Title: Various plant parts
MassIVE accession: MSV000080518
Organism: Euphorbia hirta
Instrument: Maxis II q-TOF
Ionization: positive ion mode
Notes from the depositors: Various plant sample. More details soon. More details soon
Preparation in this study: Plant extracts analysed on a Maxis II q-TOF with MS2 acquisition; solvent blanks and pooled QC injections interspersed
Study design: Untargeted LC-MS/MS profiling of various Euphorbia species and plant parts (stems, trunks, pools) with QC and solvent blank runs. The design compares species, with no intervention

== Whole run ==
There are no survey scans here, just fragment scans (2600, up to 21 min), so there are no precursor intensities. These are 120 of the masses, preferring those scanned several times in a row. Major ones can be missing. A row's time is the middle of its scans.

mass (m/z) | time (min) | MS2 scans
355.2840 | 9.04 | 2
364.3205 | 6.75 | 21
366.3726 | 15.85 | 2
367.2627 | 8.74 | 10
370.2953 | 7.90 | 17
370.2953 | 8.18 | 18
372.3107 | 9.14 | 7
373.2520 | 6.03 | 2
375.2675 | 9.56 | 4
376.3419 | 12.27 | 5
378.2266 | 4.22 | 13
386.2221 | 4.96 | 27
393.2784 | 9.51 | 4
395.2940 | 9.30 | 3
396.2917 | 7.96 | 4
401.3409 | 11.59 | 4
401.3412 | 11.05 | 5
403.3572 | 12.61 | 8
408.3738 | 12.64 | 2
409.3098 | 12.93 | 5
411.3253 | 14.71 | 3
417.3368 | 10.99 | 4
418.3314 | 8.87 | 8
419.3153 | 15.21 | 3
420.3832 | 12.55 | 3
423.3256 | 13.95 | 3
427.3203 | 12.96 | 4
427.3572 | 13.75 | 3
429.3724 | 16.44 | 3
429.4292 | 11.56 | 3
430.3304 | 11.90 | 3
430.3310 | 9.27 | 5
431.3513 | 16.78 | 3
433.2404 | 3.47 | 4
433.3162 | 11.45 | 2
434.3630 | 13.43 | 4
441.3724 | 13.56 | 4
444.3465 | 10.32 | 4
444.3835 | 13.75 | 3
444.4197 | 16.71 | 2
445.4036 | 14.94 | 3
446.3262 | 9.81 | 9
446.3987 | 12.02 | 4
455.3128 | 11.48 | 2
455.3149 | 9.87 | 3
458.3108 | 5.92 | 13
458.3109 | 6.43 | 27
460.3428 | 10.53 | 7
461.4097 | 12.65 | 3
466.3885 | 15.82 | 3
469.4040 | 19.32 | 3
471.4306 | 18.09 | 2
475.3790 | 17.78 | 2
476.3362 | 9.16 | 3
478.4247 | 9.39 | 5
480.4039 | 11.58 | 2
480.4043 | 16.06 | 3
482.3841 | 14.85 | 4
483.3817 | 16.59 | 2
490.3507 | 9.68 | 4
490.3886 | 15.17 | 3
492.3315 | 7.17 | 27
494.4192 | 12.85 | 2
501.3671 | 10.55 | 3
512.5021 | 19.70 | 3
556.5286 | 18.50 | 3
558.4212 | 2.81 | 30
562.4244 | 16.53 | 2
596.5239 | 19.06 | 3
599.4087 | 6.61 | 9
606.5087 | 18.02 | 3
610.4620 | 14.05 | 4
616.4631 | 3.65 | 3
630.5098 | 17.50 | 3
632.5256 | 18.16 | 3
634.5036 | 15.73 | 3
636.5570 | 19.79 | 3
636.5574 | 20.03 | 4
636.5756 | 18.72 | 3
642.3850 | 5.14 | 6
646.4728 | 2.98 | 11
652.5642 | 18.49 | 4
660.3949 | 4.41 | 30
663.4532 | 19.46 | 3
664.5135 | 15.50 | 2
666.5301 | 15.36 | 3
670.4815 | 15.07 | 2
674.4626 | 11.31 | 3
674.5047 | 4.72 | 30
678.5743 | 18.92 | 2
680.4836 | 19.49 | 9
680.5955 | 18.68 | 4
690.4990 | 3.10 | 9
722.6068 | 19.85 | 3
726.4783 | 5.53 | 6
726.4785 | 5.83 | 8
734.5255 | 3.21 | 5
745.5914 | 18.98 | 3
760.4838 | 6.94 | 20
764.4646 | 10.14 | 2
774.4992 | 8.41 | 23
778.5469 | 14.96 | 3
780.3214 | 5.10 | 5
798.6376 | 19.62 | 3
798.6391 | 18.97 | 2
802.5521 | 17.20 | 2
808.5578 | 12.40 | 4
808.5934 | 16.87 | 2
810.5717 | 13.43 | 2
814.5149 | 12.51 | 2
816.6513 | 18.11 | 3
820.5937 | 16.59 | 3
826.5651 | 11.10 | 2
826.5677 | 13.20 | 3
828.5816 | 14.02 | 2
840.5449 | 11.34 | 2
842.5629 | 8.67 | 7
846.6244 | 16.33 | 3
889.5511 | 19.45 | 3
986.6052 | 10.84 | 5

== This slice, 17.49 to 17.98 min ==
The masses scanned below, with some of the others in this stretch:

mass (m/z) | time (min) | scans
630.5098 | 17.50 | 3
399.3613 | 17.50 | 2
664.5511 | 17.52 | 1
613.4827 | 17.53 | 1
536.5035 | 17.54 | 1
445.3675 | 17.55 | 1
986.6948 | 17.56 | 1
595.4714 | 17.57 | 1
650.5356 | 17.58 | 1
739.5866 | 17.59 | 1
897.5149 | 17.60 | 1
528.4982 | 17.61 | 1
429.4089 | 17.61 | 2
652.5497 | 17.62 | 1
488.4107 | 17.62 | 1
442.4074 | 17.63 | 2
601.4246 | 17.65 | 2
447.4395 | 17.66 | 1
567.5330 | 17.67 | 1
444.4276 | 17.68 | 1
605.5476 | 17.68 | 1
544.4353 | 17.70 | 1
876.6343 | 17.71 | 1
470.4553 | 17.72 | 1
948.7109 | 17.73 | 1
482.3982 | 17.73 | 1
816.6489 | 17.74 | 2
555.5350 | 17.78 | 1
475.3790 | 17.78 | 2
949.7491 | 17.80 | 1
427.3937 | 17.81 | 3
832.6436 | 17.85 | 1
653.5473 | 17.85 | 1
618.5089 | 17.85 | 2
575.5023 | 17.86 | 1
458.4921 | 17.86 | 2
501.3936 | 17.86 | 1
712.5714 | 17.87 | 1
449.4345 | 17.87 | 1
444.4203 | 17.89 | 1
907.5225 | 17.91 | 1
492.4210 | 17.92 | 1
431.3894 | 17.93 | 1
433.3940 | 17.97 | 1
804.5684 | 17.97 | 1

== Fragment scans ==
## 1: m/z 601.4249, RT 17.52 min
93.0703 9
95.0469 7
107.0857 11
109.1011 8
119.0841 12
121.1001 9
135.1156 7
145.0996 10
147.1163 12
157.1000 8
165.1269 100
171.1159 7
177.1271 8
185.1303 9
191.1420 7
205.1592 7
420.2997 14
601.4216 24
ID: Ion formula C40H57O4+; adduct and structure open. (p = 1.00).
Peak formulas, by exact mass:
- 93.0703 = C7H9+
- 107.0857 = C8H11+
- 109.1011 = C8H13+
- 147.1163 = C11H15+
- 157.1000 = C12H13+
- 165.1269 = C11H17O+
- 171.1159 = C13H15+
- 177.1271 = C12H17O+
- 191.1420 = C13H19O+
- 205.1592 = C14H21O+
- 420.2997 = C29H40O2+•
- 601.4216 = C40H57O4+ (precursor)

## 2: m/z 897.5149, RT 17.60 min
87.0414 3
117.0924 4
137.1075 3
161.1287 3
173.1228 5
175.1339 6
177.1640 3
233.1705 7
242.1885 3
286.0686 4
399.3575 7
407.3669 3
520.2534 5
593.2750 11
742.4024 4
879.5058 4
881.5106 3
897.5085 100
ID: Mass differences fit H2O to 879.5058. Small ions: 137.1075 C8H13N2+.

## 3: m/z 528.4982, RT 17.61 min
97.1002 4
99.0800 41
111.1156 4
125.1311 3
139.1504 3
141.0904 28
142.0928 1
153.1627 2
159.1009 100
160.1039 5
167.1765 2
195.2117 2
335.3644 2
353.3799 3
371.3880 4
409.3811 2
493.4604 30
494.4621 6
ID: Ion formula C32H66NO4+; adduct and structure open. (p = 0.94).
Peak formulas, by exact mass:
- 97.1002 = C7H13+
- 99.0800 = C6H11O+
- 141.0904 = C8H13O2+
- 159.1009 = C8H15O3+
- 371.3880 = C24H51O2+ (loss of C8H15NO2)
- 493.4604 = C32H61O3+ (loss of H2O + NH3)

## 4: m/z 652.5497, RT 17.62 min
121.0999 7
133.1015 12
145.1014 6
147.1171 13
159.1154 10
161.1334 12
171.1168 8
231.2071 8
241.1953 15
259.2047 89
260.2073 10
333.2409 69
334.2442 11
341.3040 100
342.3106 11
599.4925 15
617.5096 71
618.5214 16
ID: Ion formula probably C39H74NO6+.
Peak formulas, by exact mass:
- 145.1014 = C11H13+
- 147.1171 = C11H15+
- 159.1154 = C12H15+
- 171.1168 = C13H15+
- 241.1953 = C18H25+
- 259.2047 = C18H27O+
- 333.2409 = C21H33O3+
- 341.3040 = C21H41O3+
- 618.5214 = C39H70O5+•

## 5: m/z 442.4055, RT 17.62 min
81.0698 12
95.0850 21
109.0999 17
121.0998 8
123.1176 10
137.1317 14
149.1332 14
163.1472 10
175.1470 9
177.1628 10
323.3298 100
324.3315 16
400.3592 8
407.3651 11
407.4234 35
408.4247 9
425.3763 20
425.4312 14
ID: Likely formula C30H48O ([M+NH4]+, ion C30H52NO+). A better scan would help confirm this. (p = 0.83).
Peak formulas, by exact mass:
- 81.0698 = C6H9+
- 95.0850 = C7H11+
- 137.1317 = C10H17+
- 163.1472 = C12H19+
- 175.1470 = C13H19+
- 177.1628 = C13H21+
- 323.3298 = C22H43O+ (loss of C8H9N)
- 407.3651 = C30H47+ (loss of H2O + NH3)
- 425.3763 = C30H49O+ (loss of NH3)

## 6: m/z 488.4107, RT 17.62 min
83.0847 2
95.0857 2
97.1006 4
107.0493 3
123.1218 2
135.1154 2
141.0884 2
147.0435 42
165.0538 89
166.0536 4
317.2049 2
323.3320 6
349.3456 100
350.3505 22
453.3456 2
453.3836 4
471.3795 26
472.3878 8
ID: Ion formula probably C31H54NO3+. A better scan would help confirm this. (p = 0.71).
Peak formulas, by exact mass:
- 147.0435 = C9H7O2+
- 165.0538 = C9H9O3+
- 349.3456 = C24H45O+ (loss of C7H9NO2)

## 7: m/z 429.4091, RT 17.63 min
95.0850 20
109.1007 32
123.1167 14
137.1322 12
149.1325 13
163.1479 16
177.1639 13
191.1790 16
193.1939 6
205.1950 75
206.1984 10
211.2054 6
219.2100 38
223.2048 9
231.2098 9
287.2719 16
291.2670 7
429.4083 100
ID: Ion formula C30H53O+; adduct and structure open. (p = 0.99).
Peak formulas, by exact mass:
- 95.0850 = C7H11+
- 109.1007 = C8H13+
- 137.1322 = C10H17+
- 163.1479 = C12H19+
- 177.1639 = C13H21+
- 191.1790 = C14H23+
- 193.1939 = C14H25+
- 205.1950 = C15H25+
- 211.2054 = C14H27O+
- 219.2100 = C16H27+
- 223.2048 = C15H27O+
- 231.2098 = C17H27+ (loss of C13H26O)
- 287.2719 = C21H35+ (loss of C9H18O)
- 291.2670 = C20H35O+ (loss of C10H18)
- 429.4083 = C30H53O+ (precursor)

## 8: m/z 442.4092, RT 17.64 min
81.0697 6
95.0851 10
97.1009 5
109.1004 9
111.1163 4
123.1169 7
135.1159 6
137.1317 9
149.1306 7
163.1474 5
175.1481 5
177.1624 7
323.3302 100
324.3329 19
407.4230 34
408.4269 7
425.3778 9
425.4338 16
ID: Small ions: 137.1317 C10H17+, 109.1004 C8H13+, 97.1009 C7H13+, 95.0851 C7H11+, 81.0697 C6H9+.

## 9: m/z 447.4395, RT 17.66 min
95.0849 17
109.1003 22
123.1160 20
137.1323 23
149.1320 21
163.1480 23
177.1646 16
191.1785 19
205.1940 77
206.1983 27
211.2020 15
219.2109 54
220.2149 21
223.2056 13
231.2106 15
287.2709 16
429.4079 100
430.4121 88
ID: Mass differences fit NH3 to 430.4121. Small ions: 163.1480 C12H19+, 137.1323 C10H17+, 109.1003 C8H13+, 95.0849 C7H11+.

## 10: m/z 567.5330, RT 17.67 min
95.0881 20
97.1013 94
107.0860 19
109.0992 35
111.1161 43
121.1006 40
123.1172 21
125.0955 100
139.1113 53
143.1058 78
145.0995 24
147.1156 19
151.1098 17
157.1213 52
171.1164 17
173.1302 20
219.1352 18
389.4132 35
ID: Ion formula probably C36H71O4+. (p = 0.60).
Peak formulas, by exact mass:
- 97.1013 = C7H13+
- 107.0860 = C8H11+
- 111.1161 = C8H15+
- 125.0955 = C8H13O+
- 139.1113 = C9H15O+
- 143.1058 = C8H15O2+
- 147.1156 = C11H15+
- 157.1213 = C9H17O2+
- 171.1164 = C13H15+
- 389.4132 = C28H53+ (loss of C8H18O4)

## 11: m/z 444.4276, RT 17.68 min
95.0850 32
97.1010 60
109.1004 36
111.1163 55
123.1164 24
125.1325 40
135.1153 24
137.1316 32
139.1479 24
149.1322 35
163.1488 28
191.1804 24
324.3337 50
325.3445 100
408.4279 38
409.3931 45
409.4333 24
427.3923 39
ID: Small ions: 139.1479 C10H19+, 137.1316 C10H17+, 125.1325 C9H17+, 111.1163 C8H15+, 109.1004 C8H13+, 97.1010 C7H13+, 95.0850 C7H11+.

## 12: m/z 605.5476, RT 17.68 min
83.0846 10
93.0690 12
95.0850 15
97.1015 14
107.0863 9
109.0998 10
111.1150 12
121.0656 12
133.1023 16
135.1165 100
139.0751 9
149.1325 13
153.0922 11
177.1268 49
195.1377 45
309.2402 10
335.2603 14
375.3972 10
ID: Small ions: 97.1015 C7H13+, 95.0850 C7H11+. Ranked ion formulas (unconfirmed): C39H73O4+, score 0.23.

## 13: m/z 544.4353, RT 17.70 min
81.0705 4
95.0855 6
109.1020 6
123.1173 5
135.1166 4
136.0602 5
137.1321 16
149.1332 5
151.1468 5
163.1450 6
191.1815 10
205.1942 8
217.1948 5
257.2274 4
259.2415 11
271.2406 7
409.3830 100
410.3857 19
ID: Ion formula C34H58NO4+; adduct and structure open. (p = 0.94).
Candidates for C34H54O4 [M+NH4]+, with the chance of each:
- C=C(C)C1CCC2(C)CCC3(C)C(CCC4C5(C)CCC(OC(=O)CCC(=O)O)C(C)(C)C5CCC43C)C12 15%
- none of these 85%
Peak formulas, by exact mass:
- 81.0705 = C6H9+
- 95.0855 = C7H11+
- 137.1321 = C10H17+
- 151.1468 = C11H19+
- 205.1942 = C15H25+
- 217.1948 = C16H25+
- 259.2415 = C19H31+
- 271.2406 = C20H31+
- 409.3830 = C30H49+ (loss of C4H9NO4)

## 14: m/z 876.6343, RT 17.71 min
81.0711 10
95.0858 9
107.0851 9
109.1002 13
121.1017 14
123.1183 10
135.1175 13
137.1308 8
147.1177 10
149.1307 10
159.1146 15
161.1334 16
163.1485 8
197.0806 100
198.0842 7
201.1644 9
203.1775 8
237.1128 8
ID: Small ions: 107.0851 C8H11+, 95.0858 C7H11+.

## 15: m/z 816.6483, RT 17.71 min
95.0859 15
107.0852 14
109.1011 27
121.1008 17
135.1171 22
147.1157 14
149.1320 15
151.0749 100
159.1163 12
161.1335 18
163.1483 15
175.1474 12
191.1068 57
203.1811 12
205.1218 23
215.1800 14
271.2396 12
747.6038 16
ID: Small ions: 163.1483 C12H19+, 159.1163 C12H15+, 109.1011 C8H13+, 107.0852 C8H11+, 95.0859 C7H11+.

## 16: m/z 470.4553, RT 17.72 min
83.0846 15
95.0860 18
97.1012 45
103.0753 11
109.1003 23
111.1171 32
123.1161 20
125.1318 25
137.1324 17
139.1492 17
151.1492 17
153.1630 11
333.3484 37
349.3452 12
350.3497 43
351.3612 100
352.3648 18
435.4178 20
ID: Likely formula C29H56O3 ([M+NH4]+, ion C29H60NO3+). (p = 0.83).
Peak formulas, by exact mass:
- 83.0846 = C6H11+
- 95.0860 = C7H11+
- 97.1012 = C7H13+
- 103.0753 = C5H11O2+
- 109.1003 = C8H13+
- 111.1171 = C8H15+
- 125.1318 = C9H17+
- 137.1324 = C10H17+
- 153.1630 = C11H21+
- 351.3612 = C24H47O+ (loss of C5H13NO2)
- 435.4178 = C29H55O2+ (loss of H2O + NH3)

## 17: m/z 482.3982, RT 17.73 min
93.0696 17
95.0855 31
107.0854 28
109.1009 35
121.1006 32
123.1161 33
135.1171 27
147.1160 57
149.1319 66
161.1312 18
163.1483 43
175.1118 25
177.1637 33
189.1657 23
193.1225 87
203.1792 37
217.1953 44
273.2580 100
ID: Ion formula probably C32H52NO2+. (p = 0.82).
Peak formulas, by exact mass:
- 93.0696 = C7H9+
- 95.0855 = C7H11+
- 107.0854 = C8H11+
- 109.1009 = C8H13+
- 147.1160 = C11H15+
- 163.1483 = C12H19+
- 175.1118 = C12H15O+
- 177.1637 = C13H21+
- 193.1225 = C12H17O2+
- 203.1792 = C15H23+
- 217.1953 = C16H25+
- 273.2580 = C20H33+

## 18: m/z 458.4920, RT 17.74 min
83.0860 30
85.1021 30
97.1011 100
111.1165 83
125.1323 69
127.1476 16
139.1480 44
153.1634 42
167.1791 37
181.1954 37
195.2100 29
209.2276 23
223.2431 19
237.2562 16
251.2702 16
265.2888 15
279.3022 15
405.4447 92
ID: Ion formula probably C29H64NO2+. (p = 0.65).
Peak formulas, by exact mass:
- 83.0860 = C6H11+
- 97.1011 = C7H13+
- 111.1165 = C8H15+
- 125.1323 = C9H17+
- 127.1476 = C9H19+
- 139.1480 = C10H19+
- 153.1634 = C11H21+
- 167.1791 = C12H23+
- 181.1954 = C13H25+
- 195.2100 = C14H27+
- 237.2562 = C17H33+
- 405.4447 = C29H57+ (loss of 2 H2O + NH3)

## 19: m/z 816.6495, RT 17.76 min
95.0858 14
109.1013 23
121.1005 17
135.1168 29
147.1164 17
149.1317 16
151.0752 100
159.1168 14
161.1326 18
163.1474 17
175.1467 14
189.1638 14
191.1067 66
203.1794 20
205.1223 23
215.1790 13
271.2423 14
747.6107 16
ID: Small ions: 163.1474 C12H19+, 159.1168 C12H15+, 151.0752 C9H11O2+, 147.1164 C11H15+, 109.1013 C8H13+, 95.0858 C7H11+.

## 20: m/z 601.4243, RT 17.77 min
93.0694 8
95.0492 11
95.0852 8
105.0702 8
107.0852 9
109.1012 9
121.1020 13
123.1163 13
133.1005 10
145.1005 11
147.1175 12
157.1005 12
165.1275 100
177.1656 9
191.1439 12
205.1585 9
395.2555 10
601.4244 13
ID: Ion formula C40H57O4+; adduct and structure open. (p = 1.00).
Peak formulas, by exact mass:
- 93.0694 = C7H9+
- 95.0492 = C6H7O+
- 95.0852 = C7H11+
- 105.0702 = C8H9+
- 107.0852 = C8H11+
- 109.1012 = C8H13+
- 145.1005 = C11H13+
- 157.1005 = C12H13+
- 165.1275 = C11H17O+
- 205.1585 = C14H21O+
- 395.2555 = C26H35O3+
- 601.4244 = C40H57O4+ (precursor)

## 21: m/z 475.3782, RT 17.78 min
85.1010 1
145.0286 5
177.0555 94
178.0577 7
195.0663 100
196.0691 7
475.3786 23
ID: Ion formula probably C30H51O4+. This ion alone may not settle the call.

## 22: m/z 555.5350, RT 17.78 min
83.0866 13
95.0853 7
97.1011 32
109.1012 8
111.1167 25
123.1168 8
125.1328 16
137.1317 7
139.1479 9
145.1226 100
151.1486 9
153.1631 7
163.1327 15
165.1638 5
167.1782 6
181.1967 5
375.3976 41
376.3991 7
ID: Ion C35H71O4+; neutral C35H70O4, RDBE 1; structure open.
Peak formulas, by exact mass:
- 95.0853 = C7H11+
- 97.1011 = C7H13+
- 109.1012 = C8H13+
- 111.1167 = C8H15+
- 125.1328 = C9H17+
- 137.1317 = C10H17+
- 139.1479 = C10H19+
- 145.1226 = C8H17O2+
- 151.1486 = C11H19+
- 153.1631 = C11H21+
- 163.1327 = C8H19O3+
- 165.1638 = C12H21+
- 167.1782 = C12H23+

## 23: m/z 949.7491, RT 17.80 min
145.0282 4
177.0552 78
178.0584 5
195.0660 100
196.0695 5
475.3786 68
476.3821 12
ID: Likely formula C30H50O4 ([2M+H]+, ion C60H101O8+). This ion alone may not settle the call. (p = 0.72).
Peak formulas, by exact mass:
- 145.0282 = C9H5O2+
- 177.0552 = C10H9O3+
- 475.3786 = C30H51O4+

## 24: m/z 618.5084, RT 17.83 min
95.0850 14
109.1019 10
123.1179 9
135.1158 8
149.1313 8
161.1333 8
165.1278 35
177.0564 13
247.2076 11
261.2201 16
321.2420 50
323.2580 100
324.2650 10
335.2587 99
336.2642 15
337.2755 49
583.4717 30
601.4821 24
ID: Ion formula C38H68NO5+; adduct and structure open. (p = 1.00). Likely class: Glycerolipids.
Peak formulas, by exact mass:
- 95.0850 = C7H11+
- 165.1278 = C11H17O+
- 177.0564 = C13H7N+•
- 261.2201 = C18H29O+
- 321.2420 = C20H33O3+
- 323.2580 = C20H35O3+
- 335.2587 = C21H35O3+
- 337.2755 = C24H35N+•
- 583.4717 = C38H63O4+ (loss of H2O + NH3)
- 601.4821 = C38H65O5+ (loss of NH3)

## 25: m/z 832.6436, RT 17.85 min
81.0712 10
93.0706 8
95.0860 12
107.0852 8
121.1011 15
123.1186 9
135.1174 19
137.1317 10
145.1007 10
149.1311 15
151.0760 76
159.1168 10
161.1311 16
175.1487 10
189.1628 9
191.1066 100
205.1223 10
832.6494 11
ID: Small ions: 159.1168 C12H15+, 145.1007 C11H13+, 137.1317 C10H17+, 107.0852 C8H11+.

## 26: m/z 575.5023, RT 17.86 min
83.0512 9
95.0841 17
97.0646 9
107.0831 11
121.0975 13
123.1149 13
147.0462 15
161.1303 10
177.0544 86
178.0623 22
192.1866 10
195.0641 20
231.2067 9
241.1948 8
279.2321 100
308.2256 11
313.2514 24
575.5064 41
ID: Ion formula probably C37H67O4+. A better scan would help confirm this. (p = 0.67).
Peak formulas, by exact mass:
- 97.0646 = C6H9O+
- 177.0544 = C10H9O3+
- 178.0623 = C10H10O3+•
- 195.0641 = C10H11O4+
- 241.1948 = C18H25+
- 279.2321 = C18H31O2+
- 313.2514 = C22H33O+
- 575.5064 = C37H67O4+ (precursor)

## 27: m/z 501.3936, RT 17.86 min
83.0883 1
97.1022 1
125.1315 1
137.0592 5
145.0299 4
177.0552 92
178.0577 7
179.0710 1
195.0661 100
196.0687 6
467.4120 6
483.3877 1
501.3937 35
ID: Ion formula probably C32H53O4+. This ion alone may not settle the call.

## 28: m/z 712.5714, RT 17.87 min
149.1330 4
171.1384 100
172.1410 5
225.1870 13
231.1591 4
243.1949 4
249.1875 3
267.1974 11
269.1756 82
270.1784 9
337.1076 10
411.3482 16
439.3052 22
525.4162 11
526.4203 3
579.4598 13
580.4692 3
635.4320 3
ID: Likely formula C41H74O8 ([M+NH4]+, ion C41H78NO8+). (p = 0.89).
Peak formulas, by exact mass:
- 171.1384 = C10H19O2+
- 267.1974 = C19H25N+•
- 439.3052 = C25H43O6+
- 579.4598 = C35H63O6+ (loss of C6H15NO2)

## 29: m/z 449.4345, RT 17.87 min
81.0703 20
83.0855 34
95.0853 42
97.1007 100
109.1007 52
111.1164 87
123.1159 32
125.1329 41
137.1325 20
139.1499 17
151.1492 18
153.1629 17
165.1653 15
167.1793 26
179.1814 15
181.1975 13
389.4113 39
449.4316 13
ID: Ranked ion formulas (unconfirmed): C30H57O2+, score 0.72. Under C30H57O2+: fragment formulas: 167.1793 C12H23+, 153.1629 C11H21+, 137.1325 C10H17+, 125.1329 C9H17+, 111.1164 C8H15+, 109.1007 C8H13+, 97.1007 C7H13+, 95.0853 C7H11+, 83.0855 C6H11+, 81.0703 C6H9+.

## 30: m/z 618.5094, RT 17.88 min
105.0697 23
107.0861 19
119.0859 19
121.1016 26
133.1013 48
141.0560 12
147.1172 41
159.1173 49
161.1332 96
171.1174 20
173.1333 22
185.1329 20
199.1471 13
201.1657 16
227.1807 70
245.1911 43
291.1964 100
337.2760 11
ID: Ion formula probably C38H68NO5+. (p = 0.83).
Peak formulas, by exact mass:
- 105.0697 = C8H9+
- 107.0861 = C8H11+
- 119.0859 = C9H11+
- 147.1172 = C11H15+
- 159.1173 = C12H15+
- 171.1174 = C13H15+
- 185.1329 = C14H17+
- 199.1471 = C15H19+
- 291.1964 = C21H25N+•
- 337.2760 = C24H35N+•

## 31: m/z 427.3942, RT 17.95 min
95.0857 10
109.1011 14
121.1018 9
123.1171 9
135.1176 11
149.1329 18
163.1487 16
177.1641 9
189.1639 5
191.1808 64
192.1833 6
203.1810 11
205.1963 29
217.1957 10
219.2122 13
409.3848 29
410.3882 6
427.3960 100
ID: Small ions: 109.1011 C8H13+, 95.0857 C7H11+.

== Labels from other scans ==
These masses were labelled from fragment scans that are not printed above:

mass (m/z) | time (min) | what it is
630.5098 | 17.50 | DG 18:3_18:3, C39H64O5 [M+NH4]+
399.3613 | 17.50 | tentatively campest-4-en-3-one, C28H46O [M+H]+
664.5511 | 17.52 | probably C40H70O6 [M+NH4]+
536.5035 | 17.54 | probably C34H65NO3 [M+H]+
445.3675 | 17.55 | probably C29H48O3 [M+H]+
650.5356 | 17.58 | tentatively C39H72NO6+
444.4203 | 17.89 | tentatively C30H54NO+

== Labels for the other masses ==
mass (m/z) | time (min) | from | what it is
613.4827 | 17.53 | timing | probably [M+H]+ of the molecule that gives 630.5098 (DG 18:3_18:3)
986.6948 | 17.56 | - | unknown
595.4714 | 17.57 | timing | probably [M+H-H2O]+ of the molecule that gives 630.5098 (DG 18:3_18:3)
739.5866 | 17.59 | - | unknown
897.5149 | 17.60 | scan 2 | unknown
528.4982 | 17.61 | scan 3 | C32H66NO4+
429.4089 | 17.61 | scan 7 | C30H53O+
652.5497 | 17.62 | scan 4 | tentatively C39H74NO6+
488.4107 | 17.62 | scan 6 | tentatively C31H54NO3+
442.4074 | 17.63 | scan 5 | probably C30H48O [M+NH4]+
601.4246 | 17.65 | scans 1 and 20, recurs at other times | C40H57O4+ (perhaps background, or a peak's tail)
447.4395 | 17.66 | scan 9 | unknown
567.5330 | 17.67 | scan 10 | tentatively C36H71O4+
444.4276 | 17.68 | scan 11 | unknown
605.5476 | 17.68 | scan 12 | unknown
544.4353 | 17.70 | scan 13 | C34H58NO4+
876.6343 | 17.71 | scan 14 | unknown
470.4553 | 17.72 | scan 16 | probably C29H56O3 [M+NH4]+
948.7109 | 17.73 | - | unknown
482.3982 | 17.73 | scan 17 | tentatively C32H52NO2+
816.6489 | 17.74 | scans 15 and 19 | unknown
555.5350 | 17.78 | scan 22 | C35H71O4+
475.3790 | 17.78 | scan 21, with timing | probably [M+H]+ of the molecule that gives 949.7491 (C30H50O4)
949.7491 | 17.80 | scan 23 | probably C30H50O4 [2M+H]+
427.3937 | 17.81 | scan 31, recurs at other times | unknown (perhaps background, or a peak's tail)
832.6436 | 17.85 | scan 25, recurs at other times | unknown (perhaps background, or a peak's tail)
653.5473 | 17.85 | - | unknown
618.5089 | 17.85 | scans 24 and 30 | C38H68NO5+
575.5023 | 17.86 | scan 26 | tentatively C37H67O4+
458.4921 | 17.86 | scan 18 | tentatively C29H64NO2+
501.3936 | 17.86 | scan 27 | tentatively C32H53O4+
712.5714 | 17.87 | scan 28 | probably C41H74O8 [M+NH4]+
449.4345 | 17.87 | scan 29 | unknown
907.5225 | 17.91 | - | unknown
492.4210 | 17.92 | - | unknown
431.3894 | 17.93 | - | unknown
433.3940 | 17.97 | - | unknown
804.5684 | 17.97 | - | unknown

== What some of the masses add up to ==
- At 17.50 min, 3 masses probably come from one molecule, DG 18:3_18:3 (C39H64O5): 630.5098 [M+NH4]+, 613.4827 [M+H]+ and 595.4714 [M+H-H2O]+.
- At 17.80 min, 2 masses probably come from one molecule, C30H50O4: 949.7491 [2M+H]+ and 475.3790 [M+H]+.